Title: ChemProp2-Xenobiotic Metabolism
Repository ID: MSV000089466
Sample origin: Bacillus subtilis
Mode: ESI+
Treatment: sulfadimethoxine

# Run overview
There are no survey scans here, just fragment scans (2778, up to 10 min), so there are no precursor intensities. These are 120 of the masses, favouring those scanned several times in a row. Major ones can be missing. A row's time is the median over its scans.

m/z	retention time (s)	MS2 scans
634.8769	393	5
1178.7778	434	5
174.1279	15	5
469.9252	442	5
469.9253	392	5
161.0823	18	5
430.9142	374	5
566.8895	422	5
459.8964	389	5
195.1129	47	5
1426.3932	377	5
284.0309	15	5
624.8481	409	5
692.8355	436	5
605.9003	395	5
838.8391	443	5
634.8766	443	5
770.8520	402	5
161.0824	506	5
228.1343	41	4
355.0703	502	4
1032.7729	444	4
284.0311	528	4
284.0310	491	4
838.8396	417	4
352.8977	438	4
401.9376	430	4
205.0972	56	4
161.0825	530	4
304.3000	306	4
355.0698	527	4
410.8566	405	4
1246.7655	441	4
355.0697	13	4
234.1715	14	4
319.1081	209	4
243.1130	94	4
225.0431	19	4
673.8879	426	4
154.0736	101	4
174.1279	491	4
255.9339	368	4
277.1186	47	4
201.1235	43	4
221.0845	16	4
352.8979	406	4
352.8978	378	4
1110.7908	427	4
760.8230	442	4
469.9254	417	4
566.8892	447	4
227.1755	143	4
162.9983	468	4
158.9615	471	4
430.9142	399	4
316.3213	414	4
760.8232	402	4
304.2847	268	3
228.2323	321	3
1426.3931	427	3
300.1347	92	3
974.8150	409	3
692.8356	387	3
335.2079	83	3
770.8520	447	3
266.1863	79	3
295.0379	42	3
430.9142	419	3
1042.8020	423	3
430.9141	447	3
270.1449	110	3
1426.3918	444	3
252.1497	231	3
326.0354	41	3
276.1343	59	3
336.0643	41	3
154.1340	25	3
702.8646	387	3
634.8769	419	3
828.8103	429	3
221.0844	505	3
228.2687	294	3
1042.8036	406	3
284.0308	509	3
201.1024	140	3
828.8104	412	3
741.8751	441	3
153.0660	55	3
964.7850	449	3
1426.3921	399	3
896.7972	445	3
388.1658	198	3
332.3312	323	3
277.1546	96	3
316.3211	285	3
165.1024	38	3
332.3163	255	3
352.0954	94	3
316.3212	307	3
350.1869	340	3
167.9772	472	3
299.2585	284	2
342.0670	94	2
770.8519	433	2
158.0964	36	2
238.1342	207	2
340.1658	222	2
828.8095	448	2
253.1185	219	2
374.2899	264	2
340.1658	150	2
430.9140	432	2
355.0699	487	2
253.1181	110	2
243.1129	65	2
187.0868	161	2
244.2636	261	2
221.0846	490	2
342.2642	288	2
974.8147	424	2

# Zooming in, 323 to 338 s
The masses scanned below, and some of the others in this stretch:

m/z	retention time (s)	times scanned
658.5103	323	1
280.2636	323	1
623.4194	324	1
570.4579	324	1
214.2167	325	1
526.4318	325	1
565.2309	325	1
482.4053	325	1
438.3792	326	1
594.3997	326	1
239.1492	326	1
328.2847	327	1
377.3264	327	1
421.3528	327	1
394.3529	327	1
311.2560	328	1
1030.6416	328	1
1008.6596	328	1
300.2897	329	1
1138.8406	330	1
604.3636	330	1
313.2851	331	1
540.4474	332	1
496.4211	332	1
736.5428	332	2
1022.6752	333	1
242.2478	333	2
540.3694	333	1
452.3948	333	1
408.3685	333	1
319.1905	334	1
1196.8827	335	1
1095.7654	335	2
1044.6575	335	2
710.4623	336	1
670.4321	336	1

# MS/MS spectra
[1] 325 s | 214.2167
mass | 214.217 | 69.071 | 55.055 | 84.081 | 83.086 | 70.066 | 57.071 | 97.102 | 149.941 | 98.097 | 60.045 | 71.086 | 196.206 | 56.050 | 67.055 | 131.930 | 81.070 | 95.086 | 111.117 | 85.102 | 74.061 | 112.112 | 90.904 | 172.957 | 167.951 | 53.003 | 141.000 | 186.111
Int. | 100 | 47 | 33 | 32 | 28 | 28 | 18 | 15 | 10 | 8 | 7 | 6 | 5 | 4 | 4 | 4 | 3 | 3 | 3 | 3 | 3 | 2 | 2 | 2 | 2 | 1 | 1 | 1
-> C13H28NO+; most likely C13H27NO as [M+H]+. No structure assigned. Confidence 0.79.
Peak formulas, by exact mass: m/z 214.217 precursor | m/z 196.206 C13H26N+ loss of H2O | m/z 111.117 C8H15+ | m/z 98.097 C6H12N+ | m/z 97.102 C7H13+ | m/z 95.086 C7H11+ | m/z 85.102 C6H13+ | m/z 84.081 C5H10N+ | m/z 83.086 C6H11+ | m/z 81.070 C6H9+ | m/z 74.061 C3H8NO+ | m/z 71.086 C5H11+ | m/z 70.066 C4H8N+ | m/z 69.071 C5H9+ | m/z 67.055 C5H7+ | m/z 60.045 C2H6NO+ | m/z 57.071 C4H9+ | m/z 56.050 C3H6N+ | m/z 55.055 C4H7+

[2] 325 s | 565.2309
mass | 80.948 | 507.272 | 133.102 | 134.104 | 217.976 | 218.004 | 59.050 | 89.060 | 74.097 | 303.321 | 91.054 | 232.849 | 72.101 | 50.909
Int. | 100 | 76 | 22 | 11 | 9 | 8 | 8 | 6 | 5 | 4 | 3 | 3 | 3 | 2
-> Small ions: 133.102 C10H13+, 89.060 C4H9O2+. Formula: undetermined. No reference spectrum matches.

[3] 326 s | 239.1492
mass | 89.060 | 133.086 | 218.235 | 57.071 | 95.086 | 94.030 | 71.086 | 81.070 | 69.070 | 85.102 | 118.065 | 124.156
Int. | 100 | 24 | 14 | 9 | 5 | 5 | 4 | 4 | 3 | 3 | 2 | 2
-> [M+H]+ of C10H22O6, probably pentaethylene glycol, OCCOCCOCCOCCOCCO. Confidence 0.87. Class: Organooxygen compounds.
Peak formulas, by exact mass: m/z 133.086 C6H13O3+ | m/z 95.086 C7H11+ | m/z 89.060 C4H9O2+ | m/z 57.071 C4H9+
Candidates for C10H22O6 [M+H]+, with the chance of each: pentaethylene glycol, OCCOCCOCCOCCOCCO, p=87% | other, p=13%

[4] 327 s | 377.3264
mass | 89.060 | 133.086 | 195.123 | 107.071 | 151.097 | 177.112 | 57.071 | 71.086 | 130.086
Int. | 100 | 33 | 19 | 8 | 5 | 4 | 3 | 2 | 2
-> Tentatively 2-[2-[2-(2-tridecoxyethoxy)ethoxy]ethoxy]ethanol, CCCCCCCCCCCCCOCCOCCOCCOCCO or a related isomer (C21H44O5, [M+H]+). Confidence 0.57.
Peak formulas, by exact mass: m/z 195.123 C8H19O5+ | m/z 151.097 C6H15O4+ | m/z 107.071 C4H11O3+

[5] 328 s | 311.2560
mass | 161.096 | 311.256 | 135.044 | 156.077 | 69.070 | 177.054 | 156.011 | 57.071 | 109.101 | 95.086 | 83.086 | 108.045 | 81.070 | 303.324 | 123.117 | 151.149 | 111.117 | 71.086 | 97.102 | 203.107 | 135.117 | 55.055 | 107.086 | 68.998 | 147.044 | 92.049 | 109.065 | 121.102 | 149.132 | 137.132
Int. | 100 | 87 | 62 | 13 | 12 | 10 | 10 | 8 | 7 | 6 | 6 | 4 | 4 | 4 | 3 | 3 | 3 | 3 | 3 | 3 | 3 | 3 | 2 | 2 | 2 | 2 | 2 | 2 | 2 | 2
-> Small ions: 109.101 C8H13+, 95.086 C7H11+, 83.086 C6H11+, 69.070 C5H9+. Formula: undetermined. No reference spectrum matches.

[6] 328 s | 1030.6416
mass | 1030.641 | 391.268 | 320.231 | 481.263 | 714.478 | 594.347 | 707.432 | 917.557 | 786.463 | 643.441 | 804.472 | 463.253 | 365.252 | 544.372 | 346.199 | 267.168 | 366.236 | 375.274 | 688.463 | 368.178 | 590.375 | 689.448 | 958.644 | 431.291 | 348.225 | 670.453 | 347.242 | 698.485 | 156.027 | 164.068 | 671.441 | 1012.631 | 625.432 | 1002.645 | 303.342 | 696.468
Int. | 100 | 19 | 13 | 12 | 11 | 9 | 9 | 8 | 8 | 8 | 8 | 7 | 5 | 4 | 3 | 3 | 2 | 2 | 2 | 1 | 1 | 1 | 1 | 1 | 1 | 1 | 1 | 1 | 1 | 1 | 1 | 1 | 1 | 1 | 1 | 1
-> C51H89N7NaO13+; most likely C51H89N7O13 as [M+Na]+. No structure assigned. Confidence 0.97.
Peak formulas, by exact mass: m/z 1030.641 precursor | m/z 1012.631 C51H87N7NaO12+ loss of H2O | m/z 917.557 C45H78N6NaO12+ | m/z 671.441 C40H60N2NaO5+ | m/z 368.178 C12H26N5O8+ | m/z 348.225 C14H30N5O5+ | m/z 320.231 C16H31N3NaO2+
Candidates for C51H89N7O13 [M+Na]+, with the chance of each: Surfactin A, CC(C)CCCCCCCC1CC(=O)NC(CCC(=O)O)C(=O)NC(CC(C)C)C(=O)NC(CC(C)C)C(=O)NC(C(C)C)C(=O)NC(CC(=O)O)C(=O)NC(CC(C)C)C(=O)NC(CC(C)C)C(=O)O1, p=16% | CCC(C)CCCCCCC1CC(=O)NC(CCC(=O)O)C(=O)NC(CC(C)C)C(=O)NC(CC(C)C)C(=O)NC(C(C)C)C(=O)NC(CC(=O)O)C(=O)NC(CC(C)C)C(=O)NC(C(C)CC)C(=O)O1, p=12% | CCC(C)C1NC(=O)C(CC(C)C)NC(=O)C(CC(=O)O)NC(=O)C(C(C)C)NC(=O)C(CC(C)C)NC(=O)C(CC(C)C)NC(=O)C(CCC(=O)O)NC(=O)CC(CCCCCCCC(C)C)OC1=O, p=9% | CCC(C)CCCCCCC1CC(=O)NC(CCC(=O)O)C(=O)NC(CC(C)C)C(=O)NC(CC(C)C)C(=O)NC(C(C)C)C(=O)NC(CC(=O)O)C(=O)NC(CC(C)C)C(=O)NC(CC(C)C)C(=O)O1, p=8% | Gageostatin C, CCC(C)CC(C)CCCC=CC(=O)NC(CCC(=O)O)C(=O)NC(CC(C)C)C(=O)NC(CC(C)C)C(=O)NC(C(=O)NC(CC(=O)O)C(=O)NC(CC(C)C)C(=O)NC(CC(C)C)C(=O)O)C(C)C, p=6% | other, p=49%

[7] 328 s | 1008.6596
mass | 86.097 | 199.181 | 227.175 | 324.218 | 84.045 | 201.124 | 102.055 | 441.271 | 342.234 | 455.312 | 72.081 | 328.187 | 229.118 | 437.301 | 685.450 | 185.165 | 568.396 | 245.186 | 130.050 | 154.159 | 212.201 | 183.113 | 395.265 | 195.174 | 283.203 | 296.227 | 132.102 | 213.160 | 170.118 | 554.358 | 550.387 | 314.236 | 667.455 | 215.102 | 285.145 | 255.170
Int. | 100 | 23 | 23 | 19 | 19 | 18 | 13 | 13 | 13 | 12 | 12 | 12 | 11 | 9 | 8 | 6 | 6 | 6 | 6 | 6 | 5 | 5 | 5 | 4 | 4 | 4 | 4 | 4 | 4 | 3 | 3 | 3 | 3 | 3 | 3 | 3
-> Appears at about the same time as scan 6, and the two masses fit one molecule, C51H89N7O13, as [M+Na]+ there and [M+H]+ here. The ion is then C51H90N7O13+.
Peak formulas, by exact mass: m/z 568.396 C30H54N3O7+ | m/z 455.312 C24H43N2O6+ | m/z 437.301 C24H41N2O5+ | m/z 342.234 C26H30+• | m/z 328.187 C15H26N3O5+ | m/z 324.218 C18H30NO4+ | m/z 283.203 C15H27N2O3+ | m/z 245.186 C12H25N2O3+ | m/z 229.118 C10H17N2O4+ | m/z 227.175 C12H23N2O2+ | m/z 213.160 C11H21N2O2+ | m/z 212.201 C13H26NO+ | m/z 201.124 C9H17N2O3+ | m/z 199.181 C11H23N2O+ | m/z 195.174 C13H23O+ | m/z 185.165 C10H21N2O+ | m/z 183.113 C9H15N2O2+ | m/z 154.159 C10H20N+ | m/z 132.102 C6H14NO2+ | m/z 130.050 C5H8NO3+ | m/z 102.055 C4H8NO2+ | m/z 86.097 C5H12N+ | m/z 84.045 C4H6NO+ | m/z 72.081 C4H10N+

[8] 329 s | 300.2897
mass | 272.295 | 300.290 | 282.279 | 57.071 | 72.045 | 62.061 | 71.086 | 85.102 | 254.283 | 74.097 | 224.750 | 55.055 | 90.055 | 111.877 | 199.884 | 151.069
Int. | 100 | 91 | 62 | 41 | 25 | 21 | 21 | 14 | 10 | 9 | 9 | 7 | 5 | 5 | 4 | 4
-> C18H38NO2+; most likely C18H37NO2 as [M+H]+. No structure assigned. Confidence 0.83.
Peak formulas, by exact mass: m/z 300.290 precursor | m/z 282.279 C18H36NO+ loss of H2O | m/z 272.295 C17H38NO+ loss of CO | m/z 90.055 C3H8NO2+ | m/z 85.102 C6H13+ | m/z 74.097 C4H12N+ | m/z 72.045 C3H6NO+ | m/z 71.086 C5H11+ | m/z 62.061 C2H8NO+ | m/z 57.071 C4H9+ | m/z 55.055 C4H7+

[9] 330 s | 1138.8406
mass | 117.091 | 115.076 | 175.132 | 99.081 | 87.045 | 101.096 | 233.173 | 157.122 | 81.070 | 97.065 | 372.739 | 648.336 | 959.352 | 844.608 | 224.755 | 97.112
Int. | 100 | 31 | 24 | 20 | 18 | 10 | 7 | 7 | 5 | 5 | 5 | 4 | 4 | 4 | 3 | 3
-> Tentatively CC(O)COC(C)COC(C)COC(C)COC(C)COC(C)COC(C)COC(C)COC(C)COC(C)COC(C)COC(C)COC(C)COC(C)COC(C)COC(C)COC(C)COC(C)COC(C)CO (C57H116O20, [M+NH4]+). Confidence 0.61.
Peak formulas, by exact mass: m/z 175.132 C9H19O3+ | m/z 157.122 C9H17O2+ | m/z 117.091 C6H13O2+ | m/z 115.076 C6H11O2+ | m/z 101.096 C6H13O+ | m/z 99.081 C6H11O+ | m/z 97.065 C6H9O+ | m/z 87.045 C4H7O2+ | m/z 81.070 C6H9+
Candidates for C57H116O20 [M+NH4]+, with the chance of each: CC(O)COC(C)COC(C)COC(C)COC(C)COC(C)COC(C)COC(C)COC(C)COC(C)COC(C)COC(C)COC(C)COC(C)COC(C)COC(C)COC(C)COC(C)COC(C)CO, p=61% | other, p=39%

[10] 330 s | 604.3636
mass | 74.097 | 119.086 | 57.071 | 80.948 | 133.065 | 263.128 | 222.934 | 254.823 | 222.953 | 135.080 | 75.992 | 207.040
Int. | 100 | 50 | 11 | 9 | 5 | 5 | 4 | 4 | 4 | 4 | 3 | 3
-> Small ions: 119.086 C9H11+, 74.097 C4H12N+. Formula: undetermined. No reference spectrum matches.

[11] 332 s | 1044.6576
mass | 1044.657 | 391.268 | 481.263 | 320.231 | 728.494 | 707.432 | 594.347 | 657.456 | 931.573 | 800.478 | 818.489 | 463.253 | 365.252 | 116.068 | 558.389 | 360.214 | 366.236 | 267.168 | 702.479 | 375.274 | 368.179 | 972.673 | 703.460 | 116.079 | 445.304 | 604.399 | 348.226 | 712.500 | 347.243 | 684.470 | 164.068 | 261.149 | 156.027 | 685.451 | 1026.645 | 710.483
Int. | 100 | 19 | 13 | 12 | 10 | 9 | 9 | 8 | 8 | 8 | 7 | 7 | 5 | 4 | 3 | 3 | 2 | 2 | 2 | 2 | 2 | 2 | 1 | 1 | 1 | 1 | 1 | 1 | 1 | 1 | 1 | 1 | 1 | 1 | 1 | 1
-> Level 2: Surfactin B | C52H91N7O13 | [M+Na]+ | CC(C)CCCCCCCCC1CC(=O)NC(CCC(=O)O)C(=O)NC(CC(C)C)C(=O)NC(CC(C)C)C(=O)NC(C(C)C)C(=O)NC(CC(=O)O)C(=O)NC(CC(C)C)C(=O)NC(CC(C)C)C(=O)O1 Chain, branch and double-bond positions are not determined.
Peak formulas, by exact mass: m/z 1044.657 precursor | m/z 931.573 C46H80N6NaO12+ | m/z 348.226 C17H31N3NaO3+

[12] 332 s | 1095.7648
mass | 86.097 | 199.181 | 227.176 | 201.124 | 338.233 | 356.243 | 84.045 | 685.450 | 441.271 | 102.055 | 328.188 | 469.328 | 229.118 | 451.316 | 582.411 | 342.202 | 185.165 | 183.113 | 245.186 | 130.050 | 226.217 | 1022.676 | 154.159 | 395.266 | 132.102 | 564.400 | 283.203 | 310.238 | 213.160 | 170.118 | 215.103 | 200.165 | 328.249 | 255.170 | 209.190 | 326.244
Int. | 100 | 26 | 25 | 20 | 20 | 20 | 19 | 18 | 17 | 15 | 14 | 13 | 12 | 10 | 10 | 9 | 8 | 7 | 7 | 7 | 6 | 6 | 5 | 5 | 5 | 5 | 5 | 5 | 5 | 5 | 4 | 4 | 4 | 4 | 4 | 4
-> Tentative composition C56H103N8O13+. Confidence 0.69.
Peak formulas, by exact mass: m/z 1022.676 C52H92N7O13+ loss of C4H11N | m/z 469.328 C25H45N2O6+ | m/z 356.243 C19H34NO5+ | m/z 342.202 C16H28N3O5+ | m/z 338.233 C19H32NO4+ | m/z 310.238 C18H32NO3+ | m/z 283.203 C15H27N2O3+ | m/z 245.186 C12H25N2O3+ | m/z 229.118 C10H17N2O4+ | m/z 227.176 C12H23N2O2+ | m/z 226.217 C14H28NO+ | m/z 215.103 C9H15N2O4+ | m/z 213.160 C11H21N2O2+ | m/z 201.124 C9H17N2O3+ | m/z 199.181 C11H23N2O+ | m/z 185.165 C10H21N2O+ | m/z 183.113 C9H15N2O2+ | m/z 170.118 C9H16NO2+ | m/z 154.159 C10H20N+ | m/z 132.102 C6H14NO2+ | m/z 130.050 C5H8NO3+ | m/z 102.055 C4H8NO2+ | m/z 86.097 C5H12N+ | m/z 84.045 C4H6NO+

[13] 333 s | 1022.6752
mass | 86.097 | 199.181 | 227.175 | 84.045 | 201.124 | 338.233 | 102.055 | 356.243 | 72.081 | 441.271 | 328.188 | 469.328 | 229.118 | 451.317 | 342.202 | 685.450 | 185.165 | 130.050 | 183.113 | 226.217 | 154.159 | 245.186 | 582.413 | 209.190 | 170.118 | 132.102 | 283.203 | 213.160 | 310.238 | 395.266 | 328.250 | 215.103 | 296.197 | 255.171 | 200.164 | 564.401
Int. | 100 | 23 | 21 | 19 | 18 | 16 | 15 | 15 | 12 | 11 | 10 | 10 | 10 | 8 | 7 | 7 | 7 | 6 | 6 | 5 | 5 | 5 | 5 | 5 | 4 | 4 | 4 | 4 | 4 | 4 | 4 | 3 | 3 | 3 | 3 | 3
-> Appears at about the same time as scan 11, and the two masses fit one molecule, C52H91N7O13, as [M+Na]+ there and [M+H]+ here. So this ion is probably C52H92N7O13+.
Peak formulas, by exact mass: m/z 469.328 C25H45N2O6+ | m/z 451.317 C25H43N2O5+ | m/z 356.243 C19H34NO5+ | m/z 338.233 C19H32NO4+ | m/z 245.186 C12H25N2O3+ | m/z 229.118 C10H17N2O4+ | m/z 227.175 C12H23N2O2+ | m/z 226.217 C14H28NO+ | m/z 209.190 C14H25O+ | m/z 201.124 C9H17N2O3+ | m/z 199.181 C11H23N2O+ | m/z 185.165 C10H21N2O+ | m/z 183.113 C9H15N2O2+ | m/z 170.118 C9H16NO2+ | m/z 154.159 C10H20N+ | m/z 132.102 C6H14NO2+ | m/z 130.050 C5H8NO3+ | m/z 102.055 C4H8NO2+ | m/z 86.097 C5H12N+ | m/z 84.045 C4H6NO+ | m/z 72.081 C4H10N+

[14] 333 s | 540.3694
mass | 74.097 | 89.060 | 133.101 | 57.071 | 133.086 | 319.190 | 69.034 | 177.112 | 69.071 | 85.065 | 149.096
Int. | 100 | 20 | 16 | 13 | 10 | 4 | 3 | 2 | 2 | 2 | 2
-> Candidate ion formulas, none certain: C33H50NO5+ 0.64. If C33H50NO5+: fragment formulas: 319.190 C19H27O4+, 133.101 C10H13+, 74.097 C4H12N+, 57.071 C4H9+. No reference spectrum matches.

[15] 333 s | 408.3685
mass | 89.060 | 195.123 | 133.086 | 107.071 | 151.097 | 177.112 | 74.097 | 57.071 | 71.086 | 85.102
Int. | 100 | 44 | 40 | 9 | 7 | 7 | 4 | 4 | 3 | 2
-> Tentatively 2-[2-[2-(2-tetradecoxyethoxy)ethoxy]ethoxy]ethanol, CCCCCCCCCCCCCCOCCOCCOCCOCCO or a related isomer (C22H46O5, [M+NH4]+). Confidence 0.65. Class: Organooxygen compounds.
Peak formulas, by exact mass: m/z 195.123 C8H19O5+ | m/z 151.097 C6H15O4+ | m/z 107.071 C4H11O3+

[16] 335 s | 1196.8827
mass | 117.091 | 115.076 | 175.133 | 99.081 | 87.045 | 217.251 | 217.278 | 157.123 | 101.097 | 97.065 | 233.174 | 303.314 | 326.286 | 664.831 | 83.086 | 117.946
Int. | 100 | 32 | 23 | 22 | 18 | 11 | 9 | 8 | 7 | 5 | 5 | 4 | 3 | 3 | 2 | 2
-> Tentatively CC(O)COC(C)COC(C)COC(C)COC(C)COC(C)COC(C)COC(C)COC(C)COC(C)COC(C)COC(C)COC(C)COC(C)COC(C)COC(C)COC(C)COC(C)COC(C)COC(C)CO (C60H122O21, [M+NH4]+). Confidence 0.64.
Peak formulas, by exact mass: m/z 175.133 C9H19O3+ | m/z 157.123 C9H17O2+ | m/z 117.091 C6H13O2+ | m/z 115.076 C6H11O2+ | m/z 101.097 C6H13O+ | m/z 99.081 C6H11O+ | m/z 97.065 C6H9O+ | m/z 87.045 C4H7O2+
Candidates for C60H122O21 [M+NH4]+, with the chance of each: CC(O)COC(C)COC(C)COC(C)COC(C)COC(C)COC(C)COC(C)COC(C)COC(C)COC(C)COC(C)COC(C)COC(C)COC(C)COC(C)COC(C)COC(C)COC(C)COC(C)CO, p=64% | other, p=36%

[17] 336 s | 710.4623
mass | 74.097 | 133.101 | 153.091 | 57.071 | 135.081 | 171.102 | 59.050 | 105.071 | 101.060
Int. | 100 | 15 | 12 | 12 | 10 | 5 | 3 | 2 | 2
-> Small ions: 171.102 C9H15O3+, 153.091 C9H13O2+, 135.081 C9H11O+, 133.101 C10H13+. Formula: undetermined. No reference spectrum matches.

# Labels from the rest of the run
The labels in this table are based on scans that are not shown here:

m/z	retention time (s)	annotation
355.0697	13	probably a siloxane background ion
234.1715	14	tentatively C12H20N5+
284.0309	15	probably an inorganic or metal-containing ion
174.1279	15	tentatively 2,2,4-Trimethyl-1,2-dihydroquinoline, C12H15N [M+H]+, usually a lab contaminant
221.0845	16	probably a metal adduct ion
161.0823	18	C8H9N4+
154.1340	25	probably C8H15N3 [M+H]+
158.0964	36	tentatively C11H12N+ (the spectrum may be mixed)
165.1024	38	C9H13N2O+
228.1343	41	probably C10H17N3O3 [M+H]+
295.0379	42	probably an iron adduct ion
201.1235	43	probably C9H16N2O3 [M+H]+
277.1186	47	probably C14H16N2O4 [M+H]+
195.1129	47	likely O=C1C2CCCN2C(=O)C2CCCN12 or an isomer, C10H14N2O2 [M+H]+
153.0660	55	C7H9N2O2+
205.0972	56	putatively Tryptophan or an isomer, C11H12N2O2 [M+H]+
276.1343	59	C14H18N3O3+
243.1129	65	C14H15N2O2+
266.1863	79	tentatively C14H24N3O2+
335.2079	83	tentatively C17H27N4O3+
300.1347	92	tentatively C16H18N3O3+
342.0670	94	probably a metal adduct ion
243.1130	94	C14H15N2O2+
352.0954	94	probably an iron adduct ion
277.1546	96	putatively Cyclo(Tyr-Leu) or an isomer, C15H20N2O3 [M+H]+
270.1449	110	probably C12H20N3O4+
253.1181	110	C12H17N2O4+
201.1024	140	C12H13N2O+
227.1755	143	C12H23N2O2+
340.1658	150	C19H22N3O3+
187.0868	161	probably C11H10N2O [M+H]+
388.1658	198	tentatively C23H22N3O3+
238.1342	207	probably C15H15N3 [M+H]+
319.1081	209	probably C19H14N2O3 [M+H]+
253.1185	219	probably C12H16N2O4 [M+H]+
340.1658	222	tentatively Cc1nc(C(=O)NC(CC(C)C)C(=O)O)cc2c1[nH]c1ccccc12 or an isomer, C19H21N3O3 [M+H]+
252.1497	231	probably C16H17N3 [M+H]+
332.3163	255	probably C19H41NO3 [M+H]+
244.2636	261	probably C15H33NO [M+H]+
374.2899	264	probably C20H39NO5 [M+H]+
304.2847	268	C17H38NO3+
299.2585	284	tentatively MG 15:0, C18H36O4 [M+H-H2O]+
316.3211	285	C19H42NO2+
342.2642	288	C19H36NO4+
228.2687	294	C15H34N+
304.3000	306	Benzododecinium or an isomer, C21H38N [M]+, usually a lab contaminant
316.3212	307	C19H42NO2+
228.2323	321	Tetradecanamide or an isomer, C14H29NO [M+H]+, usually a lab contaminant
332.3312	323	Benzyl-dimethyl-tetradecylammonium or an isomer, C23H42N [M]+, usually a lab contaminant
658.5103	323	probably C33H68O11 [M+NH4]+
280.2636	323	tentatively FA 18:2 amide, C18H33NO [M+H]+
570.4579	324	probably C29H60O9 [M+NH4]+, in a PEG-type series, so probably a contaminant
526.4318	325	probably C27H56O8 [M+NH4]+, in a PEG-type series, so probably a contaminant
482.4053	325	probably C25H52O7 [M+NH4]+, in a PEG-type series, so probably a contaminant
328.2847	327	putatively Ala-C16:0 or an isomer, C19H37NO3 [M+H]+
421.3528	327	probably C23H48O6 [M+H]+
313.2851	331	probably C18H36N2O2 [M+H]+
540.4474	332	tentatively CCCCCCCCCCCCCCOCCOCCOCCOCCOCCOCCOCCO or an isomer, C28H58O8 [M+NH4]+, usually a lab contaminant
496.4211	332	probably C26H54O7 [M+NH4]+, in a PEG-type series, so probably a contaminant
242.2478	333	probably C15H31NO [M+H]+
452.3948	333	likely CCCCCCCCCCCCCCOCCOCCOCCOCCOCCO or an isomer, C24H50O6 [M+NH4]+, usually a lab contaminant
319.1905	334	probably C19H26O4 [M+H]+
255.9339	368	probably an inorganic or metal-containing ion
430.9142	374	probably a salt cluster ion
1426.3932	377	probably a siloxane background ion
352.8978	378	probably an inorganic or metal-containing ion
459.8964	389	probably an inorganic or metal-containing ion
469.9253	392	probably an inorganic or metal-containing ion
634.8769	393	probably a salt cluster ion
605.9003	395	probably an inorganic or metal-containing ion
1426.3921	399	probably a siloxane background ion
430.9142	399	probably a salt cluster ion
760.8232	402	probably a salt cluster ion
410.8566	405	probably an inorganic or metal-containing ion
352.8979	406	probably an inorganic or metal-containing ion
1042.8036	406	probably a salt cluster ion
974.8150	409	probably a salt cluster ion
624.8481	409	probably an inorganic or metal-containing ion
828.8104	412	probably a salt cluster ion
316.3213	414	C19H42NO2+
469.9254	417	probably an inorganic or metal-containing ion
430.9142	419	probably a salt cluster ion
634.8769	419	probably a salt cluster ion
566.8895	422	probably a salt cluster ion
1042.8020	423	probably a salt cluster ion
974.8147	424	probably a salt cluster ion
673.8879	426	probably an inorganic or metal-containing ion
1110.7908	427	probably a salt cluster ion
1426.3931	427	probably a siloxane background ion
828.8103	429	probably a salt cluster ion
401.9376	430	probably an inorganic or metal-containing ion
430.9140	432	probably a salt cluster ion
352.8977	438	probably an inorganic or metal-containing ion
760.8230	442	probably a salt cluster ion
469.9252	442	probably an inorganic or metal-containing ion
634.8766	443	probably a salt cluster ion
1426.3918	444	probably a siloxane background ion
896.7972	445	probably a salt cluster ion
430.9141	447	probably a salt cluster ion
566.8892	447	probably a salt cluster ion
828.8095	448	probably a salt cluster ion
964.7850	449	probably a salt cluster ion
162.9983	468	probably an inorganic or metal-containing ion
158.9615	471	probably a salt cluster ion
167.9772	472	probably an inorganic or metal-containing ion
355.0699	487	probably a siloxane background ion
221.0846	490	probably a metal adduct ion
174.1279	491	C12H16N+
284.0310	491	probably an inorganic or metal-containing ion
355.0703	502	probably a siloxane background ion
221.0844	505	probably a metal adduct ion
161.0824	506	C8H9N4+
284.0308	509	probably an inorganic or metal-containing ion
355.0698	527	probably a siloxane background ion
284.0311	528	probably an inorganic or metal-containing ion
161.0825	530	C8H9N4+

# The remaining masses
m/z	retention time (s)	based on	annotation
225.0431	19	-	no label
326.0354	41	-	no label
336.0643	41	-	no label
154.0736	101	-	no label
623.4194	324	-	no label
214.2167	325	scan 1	probably C13H27NO [M+H]+
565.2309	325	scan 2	no label
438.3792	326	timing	probably [M+NH4]+ of the molecule that gives 421.3528 (C23H48O6)
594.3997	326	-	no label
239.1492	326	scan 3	likely pentaethylene glycol, C10H22O6 [M+H]+, usually a lab contaminant
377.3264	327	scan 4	tentatively 2-[2-[2-(2-tridecoxyethoxy)ethoxy]ethoxy]ethanol or an isomer, C21H44O5 [M+H]+, usually a lab contaminant
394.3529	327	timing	probably [M+NH4]+ of the molecule that gives 377.3264 (C21H44O5), usually a lab contaminant
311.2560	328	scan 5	no label
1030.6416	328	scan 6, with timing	probably [M+Na]+ of the molecule that gives 1008.6596 (C51H89N7O13)
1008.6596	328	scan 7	probably C51H89N7O13 [M+H]+
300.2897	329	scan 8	probably C18H37NO2 [M+H]+
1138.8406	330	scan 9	tentatively CC(O)COC(C)COC(C)COC(C)COC(C)COC(C)COC(C)COC(C)COC(C)COC(C)COC(C)COC(C)COC(C)COC(C)COC(C)COC(C)COC(C)COC(C)COC(C)CO, C57H116O20 [M+NH4]+, usually a lab contaminant
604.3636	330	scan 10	no label
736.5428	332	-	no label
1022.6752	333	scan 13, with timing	probably [M+H]+ of the molecule that gives 1044.6575 (putatively Surfactin B or an isomer)
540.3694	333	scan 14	no label
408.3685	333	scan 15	tentatively 2-[2-[2-(2-tetradecoxyethoxy)ethoxy]ethoxy]ethanol or an isomer, C22H46O5 [M+NH4]+, usually a lab contaminant
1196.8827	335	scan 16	tentatively CC(O)COC(C)COC(C)COC(C)COC(C)COC(C)COC(C)COC(C)COC(C)COC(C)COC(C)COC(C)COC(C)COC(C)COC(C)COC(C)COC(C)COC(C)COC(C)COC(C)CO, C60H122O21 [M+NH4]+, usually a lab contaminant
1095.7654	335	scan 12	tentatively C56H103N8O13+
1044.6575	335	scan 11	putatively Surfactin B or an isomer, C52H91N7O13 [M+Na]+
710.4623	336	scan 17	no label
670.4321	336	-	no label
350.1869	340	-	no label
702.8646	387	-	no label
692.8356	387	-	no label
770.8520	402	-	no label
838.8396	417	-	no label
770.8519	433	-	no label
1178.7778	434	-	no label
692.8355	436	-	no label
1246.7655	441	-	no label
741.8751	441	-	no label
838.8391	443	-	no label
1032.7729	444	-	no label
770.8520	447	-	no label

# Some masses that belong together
- At 327 s, 2 masses probably come from one molecule, tentatively 2-[2-[2-(2-tridecoxyethoxy)ethoxy]ethoxy]ethanol or an isomer (C21H44O5), usually a lab contaminant: 377.3264 [M+H]+ and 394.3529 [M+NH4]+.
- At 327 s, 2 masses probably come from one molecule, C23H48O6: 421.3528 [M+H]+ and 438.3792 [M+NH4]+.
- At 328 s, 2 masses probably come from one molecule, C51H89N7O13: 1008.6596 [M+H]+ and 1030.6416 [M+Na]+.
- At 335 s, 2 masses probably come from one molecule, putatively Surfactin B or an isomer (C52H91N7O13): 1044.6575 [M+Na]+ and 1022.6752 [M+H]+.